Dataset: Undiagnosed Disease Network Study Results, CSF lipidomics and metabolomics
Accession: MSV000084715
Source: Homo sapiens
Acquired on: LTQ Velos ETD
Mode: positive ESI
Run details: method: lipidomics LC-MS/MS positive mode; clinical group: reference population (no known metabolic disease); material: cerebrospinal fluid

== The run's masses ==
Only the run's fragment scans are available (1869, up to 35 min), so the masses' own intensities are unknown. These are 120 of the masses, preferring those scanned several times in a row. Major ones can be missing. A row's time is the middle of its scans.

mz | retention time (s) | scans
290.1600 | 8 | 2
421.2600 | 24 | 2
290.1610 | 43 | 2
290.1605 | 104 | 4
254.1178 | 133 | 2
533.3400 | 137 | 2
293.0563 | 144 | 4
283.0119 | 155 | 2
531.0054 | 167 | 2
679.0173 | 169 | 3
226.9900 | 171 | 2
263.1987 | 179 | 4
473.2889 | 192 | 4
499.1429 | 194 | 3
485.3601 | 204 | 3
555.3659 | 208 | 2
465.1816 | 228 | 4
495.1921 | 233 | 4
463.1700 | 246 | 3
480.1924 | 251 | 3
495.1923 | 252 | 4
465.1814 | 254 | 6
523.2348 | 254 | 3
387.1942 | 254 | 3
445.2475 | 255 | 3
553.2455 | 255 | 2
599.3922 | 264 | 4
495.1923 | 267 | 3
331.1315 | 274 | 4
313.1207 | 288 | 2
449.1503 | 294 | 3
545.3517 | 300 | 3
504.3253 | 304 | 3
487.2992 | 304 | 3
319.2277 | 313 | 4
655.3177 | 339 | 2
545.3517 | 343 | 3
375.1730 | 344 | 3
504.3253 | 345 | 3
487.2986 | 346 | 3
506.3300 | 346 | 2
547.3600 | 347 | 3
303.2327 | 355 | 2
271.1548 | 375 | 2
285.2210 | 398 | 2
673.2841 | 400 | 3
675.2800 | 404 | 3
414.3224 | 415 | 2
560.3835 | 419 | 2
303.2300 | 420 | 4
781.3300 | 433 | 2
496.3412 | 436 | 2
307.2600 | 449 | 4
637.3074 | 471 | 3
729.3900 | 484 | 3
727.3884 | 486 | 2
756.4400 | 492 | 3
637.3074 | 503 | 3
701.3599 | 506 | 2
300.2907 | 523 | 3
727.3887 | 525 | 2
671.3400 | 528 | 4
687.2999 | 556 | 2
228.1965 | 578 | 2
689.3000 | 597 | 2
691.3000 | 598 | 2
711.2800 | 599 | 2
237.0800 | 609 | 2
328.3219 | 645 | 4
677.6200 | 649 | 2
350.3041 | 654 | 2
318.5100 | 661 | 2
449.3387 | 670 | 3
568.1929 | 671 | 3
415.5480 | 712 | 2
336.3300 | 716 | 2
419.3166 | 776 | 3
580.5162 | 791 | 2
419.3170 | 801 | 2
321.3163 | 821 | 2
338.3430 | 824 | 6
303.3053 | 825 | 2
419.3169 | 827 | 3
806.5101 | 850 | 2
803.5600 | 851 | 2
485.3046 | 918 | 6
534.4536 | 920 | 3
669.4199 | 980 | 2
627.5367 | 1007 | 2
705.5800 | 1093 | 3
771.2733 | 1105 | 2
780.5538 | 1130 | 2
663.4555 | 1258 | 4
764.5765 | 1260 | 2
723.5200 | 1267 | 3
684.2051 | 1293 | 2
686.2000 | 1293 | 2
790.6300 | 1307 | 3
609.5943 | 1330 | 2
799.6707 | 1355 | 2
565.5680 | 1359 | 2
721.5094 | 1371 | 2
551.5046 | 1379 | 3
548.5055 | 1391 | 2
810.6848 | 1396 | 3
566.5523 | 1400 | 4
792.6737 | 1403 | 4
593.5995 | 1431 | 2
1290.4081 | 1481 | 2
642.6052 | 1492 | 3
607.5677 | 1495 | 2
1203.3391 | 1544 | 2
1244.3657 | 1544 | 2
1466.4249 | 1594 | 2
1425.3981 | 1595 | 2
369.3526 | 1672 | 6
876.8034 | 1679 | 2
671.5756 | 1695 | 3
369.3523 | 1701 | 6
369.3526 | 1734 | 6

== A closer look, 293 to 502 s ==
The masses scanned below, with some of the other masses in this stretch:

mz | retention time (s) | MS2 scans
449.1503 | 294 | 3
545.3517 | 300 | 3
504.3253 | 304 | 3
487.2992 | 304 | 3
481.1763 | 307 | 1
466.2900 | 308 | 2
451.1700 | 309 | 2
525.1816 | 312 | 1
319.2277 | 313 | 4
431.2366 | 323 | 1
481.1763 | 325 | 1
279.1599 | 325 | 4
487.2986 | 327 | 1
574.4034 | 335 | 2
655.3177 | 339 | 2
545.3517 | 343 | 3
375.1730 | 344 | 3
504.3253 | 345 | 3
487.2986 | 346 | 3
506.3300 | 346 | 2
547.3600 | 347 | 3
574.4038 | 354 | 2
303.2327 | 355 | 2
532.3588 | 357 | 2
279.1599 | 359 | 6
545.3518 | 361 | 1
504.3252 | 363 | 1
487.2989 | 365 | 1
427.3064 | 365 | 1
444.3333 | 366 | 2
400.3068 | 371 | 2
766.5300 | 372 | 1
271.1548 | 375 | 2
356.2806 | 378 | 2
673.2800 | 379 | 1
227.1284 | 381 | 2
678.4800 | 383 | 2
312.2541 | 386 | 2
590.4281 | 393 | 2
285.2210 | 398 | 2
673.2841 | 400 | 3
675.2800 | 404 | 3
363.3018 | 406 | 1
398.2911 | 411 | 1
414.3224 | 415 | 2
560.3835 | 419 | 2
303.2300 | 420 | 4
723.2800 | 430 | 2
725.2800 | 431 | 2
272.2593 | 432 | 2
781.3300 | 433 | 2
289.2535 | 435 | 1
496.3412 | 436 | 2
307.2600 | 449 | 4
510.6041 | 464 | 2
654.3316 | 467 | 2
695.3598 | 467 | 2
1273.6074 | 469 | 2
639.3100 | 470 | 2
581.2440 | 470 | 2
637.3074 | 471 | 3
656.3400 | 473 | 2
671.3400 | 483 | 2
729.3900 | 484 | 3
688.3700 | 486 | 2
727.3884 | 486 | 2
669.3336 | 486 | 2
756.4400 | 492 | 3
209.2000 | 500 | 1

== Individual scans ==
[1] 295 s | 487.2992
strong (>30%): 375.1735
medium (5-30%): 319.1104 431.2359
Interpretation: [M+H]+ of C29H43O4P; best candidate, uncertain: CC(C)(C)c1cc2c(c(C(C)(C)C)c1)OP(=O)(O)Oc1c(cc(C(C)(C)C)cc1C(C)(C)C)C2.
Candidates for C29H43O4P [M+H]+, with the chance of each:
- CC(C)(C)c1cc2c(c(C(C)(C)C)c1)OP(=O)(O)Oc1c(cc(C(C)(C)C)cc1C(C)(C)C)C2, p=0.54
- CC(C)(C)c1ccc2c(C(C)(C)C)c1Cc1c(C(C)(C)C)ccc(c1C(C)(C)C)OP(=O)(O)O2, p=0.04
- COP1(=O)Oc2c(cc(C(C)(C)C)cc2C(C)(C)C)-c2cc(C(C)(C)C)cc(C(C)(C)C)c2O1, p=0.04
- CC(C)(C)c1cc2c(c(C(C)(C)C)c1)Cc1c(cc(C(C)(C)C)cc1C(C)(C)C)OP(=O)(O)O2, p=0.04
- other, p=0.34
Peak assignments:
- m/z 431.2359 C25H36O4P+ loss of C4H8
- m/z 375.1735 C21H28O4P+
- m/z 319.1104 C17H20O4P+

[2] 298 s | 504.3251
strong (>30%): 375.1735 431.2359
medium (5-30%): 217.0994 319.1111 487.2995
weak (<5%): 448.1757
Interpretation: Comes out with scan 1, and together they fit one molecule, C29H43O4P, as [M+H]+ there and [M+NH4]+ here. So this ion is probably C29H47NO4P+.
Candidates for C29H43O4P [M+NH4]+, with the chance of each:
- CC(C)(C)c1cc2c(c(C(C)(C)C)c1)OP(=O)(O)Oc1c(cc(C(C)(C)C)cc1C(C)(C)C)C2, p=0.47
- other, p=0.53
Peak assignments:
- m/z 487.2995 C29H44O4P+ loss of NH3
- m/z 431.2359 C25H36O4P+ loss of C4H11N
- m/z 375.1735 C21H28O4P+
- m/z 319.1111 C17H20O4P+
- m/z 217.0994 C10H18O3P+

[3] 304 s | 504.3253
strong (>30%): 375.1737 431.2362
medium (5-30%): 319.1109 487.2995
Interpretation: Appears at about the same time as scan 1, and together they fit one molecule, C29H43O4P, as [M+H]+ there and [M+NH4]+ here. So this ion is probably C29H47NO4P+.
Candidates for C29H43O4P [M+NH4]+, with the chance of each:
- CC(C)(C)c1cc2c(c(C(C)(C)C)c1)OP(=O)(O)Oc1c(cc(C(C)(C)C)cc1C(C)(C)C)C2, p=0.47
- other, p=0.53
Peak assignments:
- m/z 487.2995 C29H44O4P+ loss of NH3
- m/z 431.2362 C25H36O4P+ loss of C4H11N
- m/z 375.1737 C21H28O4P+
- m/z 319.1109 C17H20O4P+

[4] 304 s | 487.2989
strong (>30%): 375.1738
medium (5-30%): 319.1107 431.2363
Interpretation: [M+H]+ of C29H43O4P; best candidate, uncertain: CC(C)(C)c1cc2c(c(C(C)(C)C)c1)OP(=O)(O)Oc1c(cc(C(C)(C)C)cc1C(C)(C)C)C2.
Candidates for C29H43O4P [M+H]+, with the chance of each:
- CC(C)(C)c1cc2c(c(C(C)(C)C)c1)OP(=O)(O)Oc1c(cc(C(C)(C)C)cc1C(C)(C)C)C2, p=0.54
- CC(C)(C)c1ccc2c(C(C)(C)C)c1Cc1c(C(C)(C)C)ccc(c1C(C)(C)C)OP(=O)(O)O2, p=0.04
- COP1(=O)Oc2c(cc(C(C)(C)C)cc2C(C)(C)C)-c2cc(C(C)(C)C)cc(C(C)(C)C)c2O1, p=0.04
- CC(C)(C)c1cc2c(c(C(C)(C)C)c1)Cc1c(cc(C(C)(C)C)cc1C(C)(C)C)OP(=O)(O)O2, p=0.04
- other, p=0.34
Peak assignments:
- m/z 431.2363 C25H36O4P+ loss of C4H8
- m/z 375.1738 C21H28O4P+
- m/z 319.1107 C17H20O4P+

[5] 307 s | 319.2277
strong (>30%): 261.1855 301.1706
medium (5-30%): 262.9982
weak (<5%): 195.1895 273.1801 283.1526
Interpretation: Composition C20H31O3+; not identified further. A better scan would help confirm this.
Peak assignments:
- m/z 261.1855 C17H25O2+ loss of C3H6O

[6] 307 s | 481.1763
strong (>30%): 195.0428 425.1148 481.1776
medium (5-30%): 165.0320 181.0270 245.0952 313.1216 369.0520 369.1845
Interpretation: Formula candidates: C20H35O9P2+ 0.42; C25H31NaO6P+ 0.19. Precursor loses C4H8 to 425.1148.

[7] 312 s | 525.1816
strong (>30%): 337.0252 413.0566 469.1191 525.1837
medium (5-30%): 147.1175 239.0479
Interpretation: Ion formula probably C25H35O8P2+.
Candidates for C25H34O8P2 [M+H]+, with the chance of each:
- CC(C)(C)c1ccc(OP2(=O)OCC3(COP(=O)(Oc4ccccc4)OC3)CO2)c(C(C)(C)C)c1 (in silico), p=0.13
- other, p=0.87
Peak assignments:
- m/z 525.1837 C25H35O8P2+ (precursor)
- m/z 469.1191 C21H27O8P2+ loss of C4H8
- m/z 413.0566 C17H19O8P2+
- m/z 337.0252 C11H15O8P2+
- m/z 239.0479 C11H12O4P+
- m/z 147.1175 C11H15+

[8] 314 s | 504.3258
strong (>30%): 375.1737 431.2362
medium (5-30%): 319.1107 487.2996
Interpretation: This mass peaks at the same time as that of scan 1, and the two masses fit one molecule, C29H43O4P, as [M+H]+ there and [M+NH4]+ here. The ion is then C29H47NO4P+.
Candidates for C29H43O4P [M+NH4]+, with the chance of each:
- CC(C)(C)c1cc2c(c(C(C)(C)C)c1)OP(=O)(O)Oc1c(cc(C(C)(C)C)cc1C(C)(C)C)C2, p=0.47
- other, p=0.53
Peak assignments:
- m/z 487.2996 C29H44O4P+ loss of NH3
- m/z 431.2362 C25H36O4P+ loss of C4H11N
- m/z 375.1737 C21H28O4P+
- m/z 319.1107 C17H20O4P+

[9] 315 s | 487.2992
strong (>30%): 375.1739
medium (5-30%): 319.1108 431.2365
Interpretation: [M+H]+ of C29H43O4P; best candidate, uncertain: CC(C)(C)c1cc2c(c(C(C)(C)C)c1)OP(=O)(O)Oc1c(cc(C(C)(C)C)cc1C(C)(C)C)C2.
Candidates for C29H43O4P [M+H]+, with the chance of each:
- CC(C)(C)c1cc2c(c(C(C)(C)C)c1)OP(=O)(O)Oc1c(cc(C(C)(C)C)cc1C(C)(C)C)C2, p=0.54
- CC(C)(C)c1ccc2c(C(C)(C)C)c1Cc1c(C(C)(C)C)ccc(c1C(C)(C)C)OP(=O)(O)O2, p=0.04
- COP1(=O)Oc2c(cc(C(C)(C)C)cc2C(C)(C)C)-c2cc(C(C)(C)C)cc(C(C)(C)C)c2O1, p=0.04
- CC(C)(C)c1cc2c(c(C(C)(C)C)c1)Cc1c(cc(C(C)(C)C)cc1C(C)(C)C)OP(=O)(O)O2, p=0.04
- other, p=0.34
Peak assignments:
- m/z 431.2365 C25H36O4P+ loss of C4H8
- m/z 375.1739 C21H28O4P+
- m/z 319.1108 C17H20O4P+

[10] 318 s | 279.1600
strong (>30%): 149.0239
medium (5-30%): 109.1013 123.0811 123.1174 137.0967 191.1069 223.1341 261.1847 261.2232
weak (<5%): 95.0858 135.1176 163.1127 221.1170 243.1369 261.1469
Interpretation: C16H23O4+; most likely C16H22O4 as [M+H]+. No structure assigned.
Candidates for C16H22O4 [M+H]+, with the chance of each:
- Dibutyl phthalate, CCCCOC(=O)c1ccccc1C(=O)OCCCC, p=0.16
- Diisobutyl phthalate, CC(C)COC(=O)c1ccccc1C(=O)OCC(C)C, p=0.08
- Octyl hydrogen phthalate, CCCCCCCCOC(=O)c1ccccc1C(=O)O, p=0.08
- MEHP, CCCCC(CC)COC(=O)c1ccccc1C(=O)O, p=0.07
- Di-tert-butyl phthalate, CC(C)(C)OC(=O)c1ccccc1C(=O)OC(C)(C)C, p=0.03
- other, p=0.58
Peak assignments:
- m/z 223.1341 C13H19O3+ loss of C3H4O
- m/z 191.1069 C12H15O2+ loss of C4H8O2
- m/z 163.1127 C11H15O+
- m/z 149.0239 C8H5O3+
- m/z 137.0967 C9H13O+
- m/z 135.1176 C10H15+
- m/z 123.1174 C9H15+
- m/z 123.0811 C8H11O+
- m/z 109.1013 C8H13+
- m/z 95.0858 C7H11+

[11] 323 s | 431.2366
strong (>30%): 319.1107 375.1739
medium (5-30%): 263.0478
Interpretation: Formula candidates: C25H36O4P+ 0.15. Precursor loses C4H8 to 375.1739.

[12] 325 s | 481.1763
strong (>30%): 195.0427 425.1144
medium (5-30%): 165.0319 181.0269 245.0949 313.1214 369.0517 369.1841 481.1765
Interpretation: Formula candidates: C20H35O9P2+ 0.42; C25H31NaO6P+ 0.19. Precursor loses C4H8 to 425.1144.

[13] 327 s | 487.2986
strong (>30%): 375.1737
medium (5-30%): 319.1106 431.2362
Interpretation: [M+H]+ of C29H43O4P; best candidate, uncertain: CC(C)(C)c1cc2c(c(C(C)(C)C)c1)OP(=O)(O)Oc1c(cc(C(C)(C)C)cc1C(C)(C)C)C2.
Candidates for C29H43O4P [M+H]+, with the chance of each:
- CC(C)(C)c1cc2c(c(C(C)(C)C)c1)OP(=O)(O)Oc1c(cc(C(C)(C)C)cc1C(C)(C)C)C2, p=0.54
- CC(C)(C)c1ccc2c(C(C)(C)C)c1Cc1c(C(C)(C)C)ccc(c1C(C)(C)C)OP(=O)(O)O2, p=0.04
- COP1(=O)Oc2c(cc(C(C)(C)C)cc2C(C)(C)C)-c2cc(C(C)(C)C)cc(C(C)(C)C)c2O1, p=0.04
- CC(C)(C)c1cc2c(c(C(C)(C)C)c1)Cc1c(cc(C(C)(C)C)cc1C(C)(C)C)OP(=O)(O)O2, p=0.04
- other, p=0.34
Peak assignments:
- m/z 431.2362 C25H36O4P+ loss of C4H8
- m/z 375.1737 C21H28O4P+
- m/z 319.1106 C17H20O4P+

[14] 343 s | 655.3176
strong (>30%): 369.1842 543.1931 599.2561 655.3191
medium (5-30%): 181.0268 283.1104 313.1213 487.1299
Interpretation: Formula candidates: C40H44N2NaO5+ 0.25. Precursor loses C4H8 to 599.2561.

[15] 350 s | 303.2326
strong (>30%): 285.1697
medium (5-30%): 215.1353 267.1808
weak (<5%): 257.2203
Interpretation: Composition C20H31O2+; not identified further. A better scan would help confirm this. Some main peaks are unassigned, so the spectrum may be mixed.

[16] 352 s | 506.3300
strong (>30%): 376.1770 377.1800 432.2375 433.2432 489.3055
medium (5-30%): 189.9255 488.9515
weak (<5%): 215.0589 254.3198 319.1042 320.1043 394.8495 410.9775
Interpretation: Formula candidates: C29H48NO4S+ 0.10.

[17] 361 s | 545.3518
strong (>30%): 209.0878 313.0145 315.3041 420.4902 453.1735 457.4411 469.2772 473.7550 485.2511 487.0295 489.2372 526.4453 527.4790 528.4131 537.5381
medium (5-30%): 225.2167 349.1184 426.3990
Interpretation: Ion formula probably C31H50N2O4P+. Another ion of the same compound would help confirm this.

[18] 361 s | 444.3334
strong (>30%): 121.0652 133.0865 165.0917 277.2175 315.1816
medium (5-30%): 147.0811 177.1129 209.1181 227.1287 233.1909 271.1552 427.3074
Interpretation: [M+NH4]+ of C24H42O6, probably CC(C)(C)CC(C)(C)c1ccc(OCCOCCOCCOCCOCCO)cc1.
Candidates for C24H42O6 [M+NH4]+, with the chance of each:
- CC(C)(C)CC(C)(C)c1ccc(OCCOCCOCCOCCOCCO)cc1, p=0.71
- CCCCCC(C)(C)c1ccc(OCCOCCOCCOCCOCCO)cc1, p=0.04
- other, p=0.25
Peak assignments:
- m/z 427.3074 C24H43O6+ loss of NH3
- m/z 315.1816 C16H27O6+ (piece *c1ccc(OCCOCCOCCOCCOCCO)cc1)
- m/z 271.1552 C14H23O5+
- m/z 233.1909 C16H25O+ (piece *CCOc1ccc(C(C)(C)CC(C)(C)C)cc1)
- m/z 227.1287 C12H19O4+
- m/z 209.1181 C12H17O3+
- m/z 165.0917 C10H13O2+
- m/z 147.0811 C10H11O+
- m/z 121.0652 C8H9O+

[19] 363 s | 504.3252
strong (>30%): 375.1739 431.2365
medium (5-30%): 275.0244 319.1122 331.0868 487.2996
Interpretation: Ion formula probably C29H47NO4P+.
Candidates for C29H43O4P [M+NH4]+, with the chance of each:
- CC(C)(C)c1cc2c(c(C(C)(C)C)c1)OP(=O)(O)Oc1c(cc(C(C)(C)C)cc1C(C)(C)C)C2, p=0.47
- other, p=0.53
Peak assignments:
- m/z 487.2996 C29H44O4P+ loss of NH3
- m/z 431.2365 C25H36O4P+ loss of C4H11N
- m/z 375.1739 C21H28O4P+

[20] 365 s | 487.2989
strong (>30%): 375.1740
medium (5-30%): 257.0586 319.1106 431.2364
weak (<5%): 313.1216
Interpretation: [M+H]+ of C29H43O4P; best candidate, uncertain: CC(C)(C)c1cc2c(c(C(C)(C)C)c1)OP(=O)(O)Oc1c(cc(C(C)(C)C)cc1C(C)(C)C)C2. Class: Organic phosphoric acids and derivatives.
Candidates for C29H43O4P [M+H]+, with the chance of each:
- CC(C)(C)c1cc2c(c(C(C)(C)C)c1)OP(=O)(O)Oc1c(cc(C(C)(C)C)cc1C(C)(C)C)C2, p=0.53
- CC(C)(C)c1ccc2c(C(C)(C)C)c1Cc1c(C(C)(C)C)ccc(c1C(C)(C)C)OP(=O)(O)O2, p=0.04
- COP1(=O)Oc2c(cc(C(C)(C)C)cc2C(C)(C)C)-c2cc(C(C)(C)C)cc(C(C)(C)C)c2O1, p=0.04
- CC(C)(C)c1cc2c(c(C(C)(C)C)c1)Cc1c(cc(C(C)(C)C)cc1C(C)(C)C)OP(=O)(O)O2, p=0.04
- other, p=0.35
Peak assignments:
- m/z 431.2364 C25H36O4P+ loss of C4H8
- m/z 375.1740 C21H28O4P+
- m/z 319.1106 C17H20O4P+

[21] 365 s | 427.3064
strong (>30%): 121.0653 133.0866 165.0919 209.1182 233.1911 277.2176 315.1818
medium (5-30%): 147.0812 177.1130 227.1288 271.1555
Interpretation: Appears at about the same time as scan 18, and together they fit one molecule, C24H42O6, as [M+NH4]+ there and [M+H]+ here. [M+H]+ of C24H42O6; best candidate, uncertain: CC(C)(C)CC(C)(C)c1ccc(OCCOCCOCCOCCOCCO)cc1.
Candidates for C24H42O6 [M+H]+, with the chance of each:
- CC(C)(C)CC(C)(C)c1ccc(OCCOCCOCCOCCOCCO)cc1, p=0.69
- CCCCCC(C)(C)c1ccc(OCCOCCOCCOCCOCCO)cc1, p=0.04
- other, p=0.27
Peak assignments:
- m/z 315.1818 C16H27O6+
- m/z 277.2176 C18H29O2+
- m/z 271.1555 C14H23O5+
- m/z 233.1911 C16H25O+
- m/z 227.1288 C12H19O4+
- m/z 209.1182 C12H17O3+
- m/z 165.0919 C10H13O2+
- m/z 147.0812 C10H11O+
- m/z 121.0653 C8H9O+

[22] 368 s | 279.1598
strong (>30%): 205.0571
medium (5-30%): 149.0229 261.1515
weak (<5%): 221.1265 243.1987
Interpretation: Ion formula probably C16H23O4+. Some main peaks are unassigned, so the spectrum may be mixed.

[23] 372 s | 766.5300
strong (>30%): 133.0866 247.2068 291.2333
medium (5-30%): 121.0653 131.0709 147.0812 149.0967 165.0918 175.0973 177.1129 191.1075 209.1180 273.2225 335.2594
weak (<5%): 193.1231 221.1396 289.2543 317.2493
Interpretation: Tentatively CCCCCCCCCc1ccc(OCCOCCOCCOCCOCCOCCOCCOCCOCCOCCOCCOCCO)cc1 or a related isomer (C39H72O13, [M+NH4]+).
Candidates for C39H72O13 [M+NH4]+, with the chance of each:
- CCCCCCCCCc1ccc(OCCOCCOCCOCCOCCOCCOCCOCCOCCOCCOCCOCCO)cc1, p=0.36
- CCC(C)CCC(CC)c1ccc(OCCOCCOCCOCCOCCOCCOCCOCCOCCOCCOCCOCCO)cc1, p=0.04
- CCCCCCC(C)(C)c1ccc(OCCOCCOCCOCCOCCOCCOCCOCCOCCOCCOCCOCCO)cc1, p=0.03
- other, p=0.57
Peak assignments:
- m/z 335.2594 C21H35O3+
- m/z 317.2493 C21H33O2+
- m/z 291.2333 C19H31O2+
- m/z 289.2543 C20H33O+
- m/z 273.2225 C19H29O+
- m/z 247.2068 C17H27O+
- m/z 221.1396 C10H21O5+
- m/z 209.1180 C12H17O3+
- m/z 193.1231 C12H17O2+
- m/z 191.1075 C12H15O2+
- m/z 177.1129 C8H17O4+
- m/z 175.0973 C8H15O4+
- m/z 165.0918 C10H13O2+
- m/z 149.0967 C10H13O+
- m/z 147.0812 C10H11O+
- m/z 133.0866 C6H13O3+
- m/z 131.0709 C6H11O3+
- m/z 121.0653 C8H9O+

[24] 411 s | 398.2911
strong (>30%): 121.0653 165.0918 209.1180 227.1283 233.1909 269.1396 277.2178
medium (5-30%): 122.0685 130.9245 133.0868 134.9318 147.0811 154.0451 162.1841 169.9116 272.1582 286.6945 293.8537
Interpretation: Composition C22H40NO5+; not identified further.
Peak assignments:
- m/z 277.2178 C18H29O2+
- m/z 269.1396 C14H21O5+
- m/z 233.1909 C16H25O+
- m/z 227.1283 C12H19O4+
- m/z 209.1180 C12H17O3+
- m/z 165.0918 C10H13O2+
- m/z 147.0811 C10H11O+
- m/z 121.0653 C8H9O+

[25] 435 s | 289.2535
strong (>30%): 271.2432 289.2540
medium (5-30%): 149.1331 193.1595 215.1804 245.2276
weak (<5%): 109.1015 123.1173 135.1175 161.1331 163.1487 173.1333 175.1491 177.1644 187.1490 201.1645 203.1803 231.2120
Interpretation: Composition C20H33O+; not identified further.
Peak assignments:
- m/z 289.2540 C20H33O+ (precursor)
- m/z 271.2432 C20H31+ loss of H2O
- m/z 245.2276 C18H29+ loss of C2H4O
- m/z 231.2120 C17H27+ loss of C3H6O
- m/z 215.1804 C16H23+ loss of C4H10O
- m/z 203.1803 C15H23+ loss of C5H10O
- m/z 201.1645 C15H21+ loss of C5H12O
- m/z 193.1595 C13H21O+ loss of C7H12
- m/z 187.1490 C14H19+
- m/z 177.1644 C13H21+
- m/z 175.1491 C13H19+
- m/z 173.1333 C13H17+
- m/z 163.1487 C12H19+
- m/z 161.1331 C12H17+
- m/z 149.1331 C11H17+
- m/z 135.1175 C10H15+
- m/z 123.1173 C9H15+
- m/z 109.1015 C8H13+

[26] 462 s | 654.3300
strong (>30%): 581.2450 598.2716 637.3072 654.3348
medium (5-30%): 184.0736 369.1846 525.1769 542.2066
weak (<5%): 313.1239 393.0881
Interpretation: Formula candidates: C40H45N3NaO4+ 0.11.

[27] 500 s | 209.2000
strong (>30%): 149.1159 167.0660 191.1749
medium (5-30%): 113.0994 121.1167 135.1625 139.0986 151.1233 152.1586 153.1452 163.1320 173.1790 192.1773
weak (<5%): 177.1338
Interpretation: Low-mass fragments fit 151.1233 C9H15N2+.

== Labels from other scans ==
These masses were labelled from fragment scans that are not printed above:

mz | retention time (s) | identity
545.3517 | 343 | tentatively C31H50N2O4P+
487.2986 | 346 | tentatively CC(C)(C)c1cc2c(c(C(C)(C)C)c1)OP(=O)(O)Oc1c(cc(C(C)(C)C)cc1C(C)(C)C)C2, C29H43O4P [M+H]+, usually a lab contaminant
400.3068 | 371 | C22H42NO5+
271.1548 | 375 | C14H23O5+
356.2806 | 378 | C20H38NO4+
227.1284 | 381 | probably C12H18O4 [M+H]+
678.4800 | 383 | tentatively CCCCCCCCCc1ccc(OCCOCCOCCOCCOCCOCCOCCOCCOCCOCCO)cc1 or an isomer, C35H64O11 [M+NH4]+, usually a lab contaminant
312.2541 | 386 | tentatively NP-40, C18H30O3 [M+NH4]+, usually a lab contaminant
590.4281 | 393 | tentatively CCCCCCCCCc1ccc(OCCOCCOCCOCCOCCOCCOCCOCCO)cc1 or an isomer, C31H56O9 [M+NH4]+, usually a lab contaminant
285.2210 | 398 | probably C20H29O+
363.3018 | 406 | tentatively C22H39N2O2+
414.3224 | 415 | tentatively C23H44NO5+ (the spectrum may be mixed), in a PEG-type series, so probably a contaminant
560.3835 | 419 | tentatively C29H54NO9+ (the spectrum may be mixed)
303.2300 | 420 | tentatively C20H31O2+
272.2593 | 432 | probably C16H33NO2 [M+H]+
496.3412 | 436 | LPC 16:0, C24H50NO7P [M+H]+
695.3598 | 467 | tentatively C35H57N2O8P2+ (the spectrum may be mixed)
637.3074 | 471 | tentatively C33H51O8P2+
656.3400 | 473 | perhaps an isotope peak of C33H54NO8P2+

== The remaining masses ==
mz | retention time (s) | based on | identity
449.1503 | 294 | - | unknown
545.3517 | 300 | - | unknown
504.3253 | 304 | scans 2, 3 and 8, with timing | probably [M+NH4]+ of the molecule that gives 487.2992 (C29H43O4P), usually a lab contaminant
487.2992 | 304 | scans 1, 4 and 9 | tentatively CC(C)(C)c1cc2c(c(C(C)(C)C)c1)OP(=O)(O)Oc1c(cc(C(C)(C)C)cc1C(C)(C)C)C2, C29H43O4P [M+H]+, usually a lab contaminant
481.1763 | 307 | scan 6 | unknown
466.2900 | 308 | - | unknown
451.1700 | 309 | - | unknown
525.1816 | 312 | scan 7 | tentatively C25H35O8P2+
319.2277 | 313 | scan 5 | probably C20H31O3+
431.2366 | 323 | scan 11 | unknown
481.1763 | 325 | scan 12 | unknown
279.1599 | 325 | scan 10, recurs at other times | probably C16H22O4 [M+H]+ (perhaps background, or a peak's tail)
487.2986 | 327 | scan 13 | tentatively CC(C)(C)c1cc2c(c(C(C)(C)C)c1)OP(=O)(O)Oc1c(cc(C(C)(C)C)cc1C(C)(C)C)C2, C29H43O4P [M+H]+, usually a lab contaminant
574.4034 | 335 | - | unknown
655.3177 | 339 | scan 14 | unknown
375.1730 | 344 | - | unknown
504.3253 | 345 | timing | probably [M+NH4]+ of the molecule that gives 487.2986 (C29H43O4P), usually a lab contaminant
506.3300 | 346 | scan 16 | unknown
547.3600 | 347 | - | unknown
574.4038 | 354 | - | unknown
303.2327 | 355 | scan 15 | probably C20H31O2+ (the spectrum may be mixed)
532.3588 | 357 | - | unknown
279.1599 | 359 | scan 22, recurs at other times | tentatively C16H23O4+ (the spectrum may be mixed) (perhaps background, or a peak's tail)
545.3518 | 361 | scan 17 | tentatively C31H50N2O4P+
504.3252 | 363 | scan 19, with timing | probably [M+NH4]+ of the molecule that gives 487.2989 (C29H43O4P), usually a lab contaminant
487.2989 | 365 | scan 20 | tentatively CC(C)(C)c1cc2c(c(C(C)(C)C)c1)OP(=O)(O)Oc1c(cc(C(C)(C)C)cc1C(C)(C)C)C2, C29H43O4P [M+H]+, usually a lab contaminant
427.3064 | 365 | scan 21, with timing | probably [M+H]+ of the molecule that gives 444.3333 (likely CC(C)(C)CC(C)(C)c1ccc(OCCOCCOCCOCCOCCO)cc1), usually a lab contaminant
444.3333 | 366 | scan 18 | likely CC(C)(C)CC(C)(C)c1ccc(OCCOCCOCCOCCOCCO)cc1, C24H42O6 [M+NH4]+, usually a lab contaminant
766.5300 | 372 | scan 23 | tentatively CCCCCCCCCc1ccc(OCCOCCOCCOCCOCCOCCOCCOCCOCCOCCOCCOCCO)cc1 or an isomer, C39H72O13 [M+NH4]+, usually a lab contaminant
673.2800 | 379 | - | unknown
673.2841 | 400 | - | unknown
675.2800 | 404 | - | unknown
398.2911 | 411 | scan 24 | C22H40NO5+
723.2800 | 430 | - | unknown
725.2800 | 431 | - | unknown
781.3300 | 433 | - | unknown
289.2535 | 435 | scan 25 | C20H33O+
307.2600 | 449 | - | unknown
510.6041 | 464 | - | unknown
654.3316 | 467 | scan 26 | unknown
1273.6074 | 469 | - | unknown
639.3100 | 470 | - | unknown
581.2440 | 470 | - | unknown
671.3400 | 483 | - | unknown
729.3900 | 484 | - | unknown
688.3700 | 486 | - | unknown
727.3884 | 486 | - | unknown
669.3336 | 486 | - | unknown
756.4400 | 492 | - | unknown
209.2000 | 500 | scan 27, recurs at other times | unknown (perhaps background, or a peak's tail)

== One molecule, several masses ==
- At 304 s, 2 masses probably come from one molecule, tentatively CC(C)(C)c1cc2c(c(C(C)(C)C)c1)OP(=O)(O)Oc1c(cc(C(C)(C)C)cc1C(C)(C)C)C2 (C29H43O4P), usually a lab contaminant: 487.2992 [M+H]+ and 504.3253 [M+NH4]+.
- At 346 s, 2 masses probably come from one molecule, tentatively CC(C)(C)c1cc2c(c(C(C)(C)C)c1)OP(=O)(O)Oc1c(cc(C(C)(C)C)cc1C(C)(C)C)C2 (C29H43O4P), usually a lab contaminant: 487.2986 [M+H]+ and 504.3253 [M+NH4]+.
- At 365 s, 2 masses probably come from one molecule, tentatively CC(C)(C)c1cc2c(c(C(C)(C)C)c1)OP(=O)(O)Oc1c(cc(C(C)(C)C)cc1C(C)(C)C)C2 (C29H43O4P), usually a lab contaminant: 487.2989 [M+H]+ and 504.3252 [M+NH4]+.
- At 366 s, 2 masses probably come from one molecule, likely CC(C)(C)CC(C)(C)c1ccc(OCCOCCOCCOCCOCCO)cc1 (C24H42O6), usually a lab contaminant: 444.3333 [M+NH4]+ and 427.3064 [M+H]+.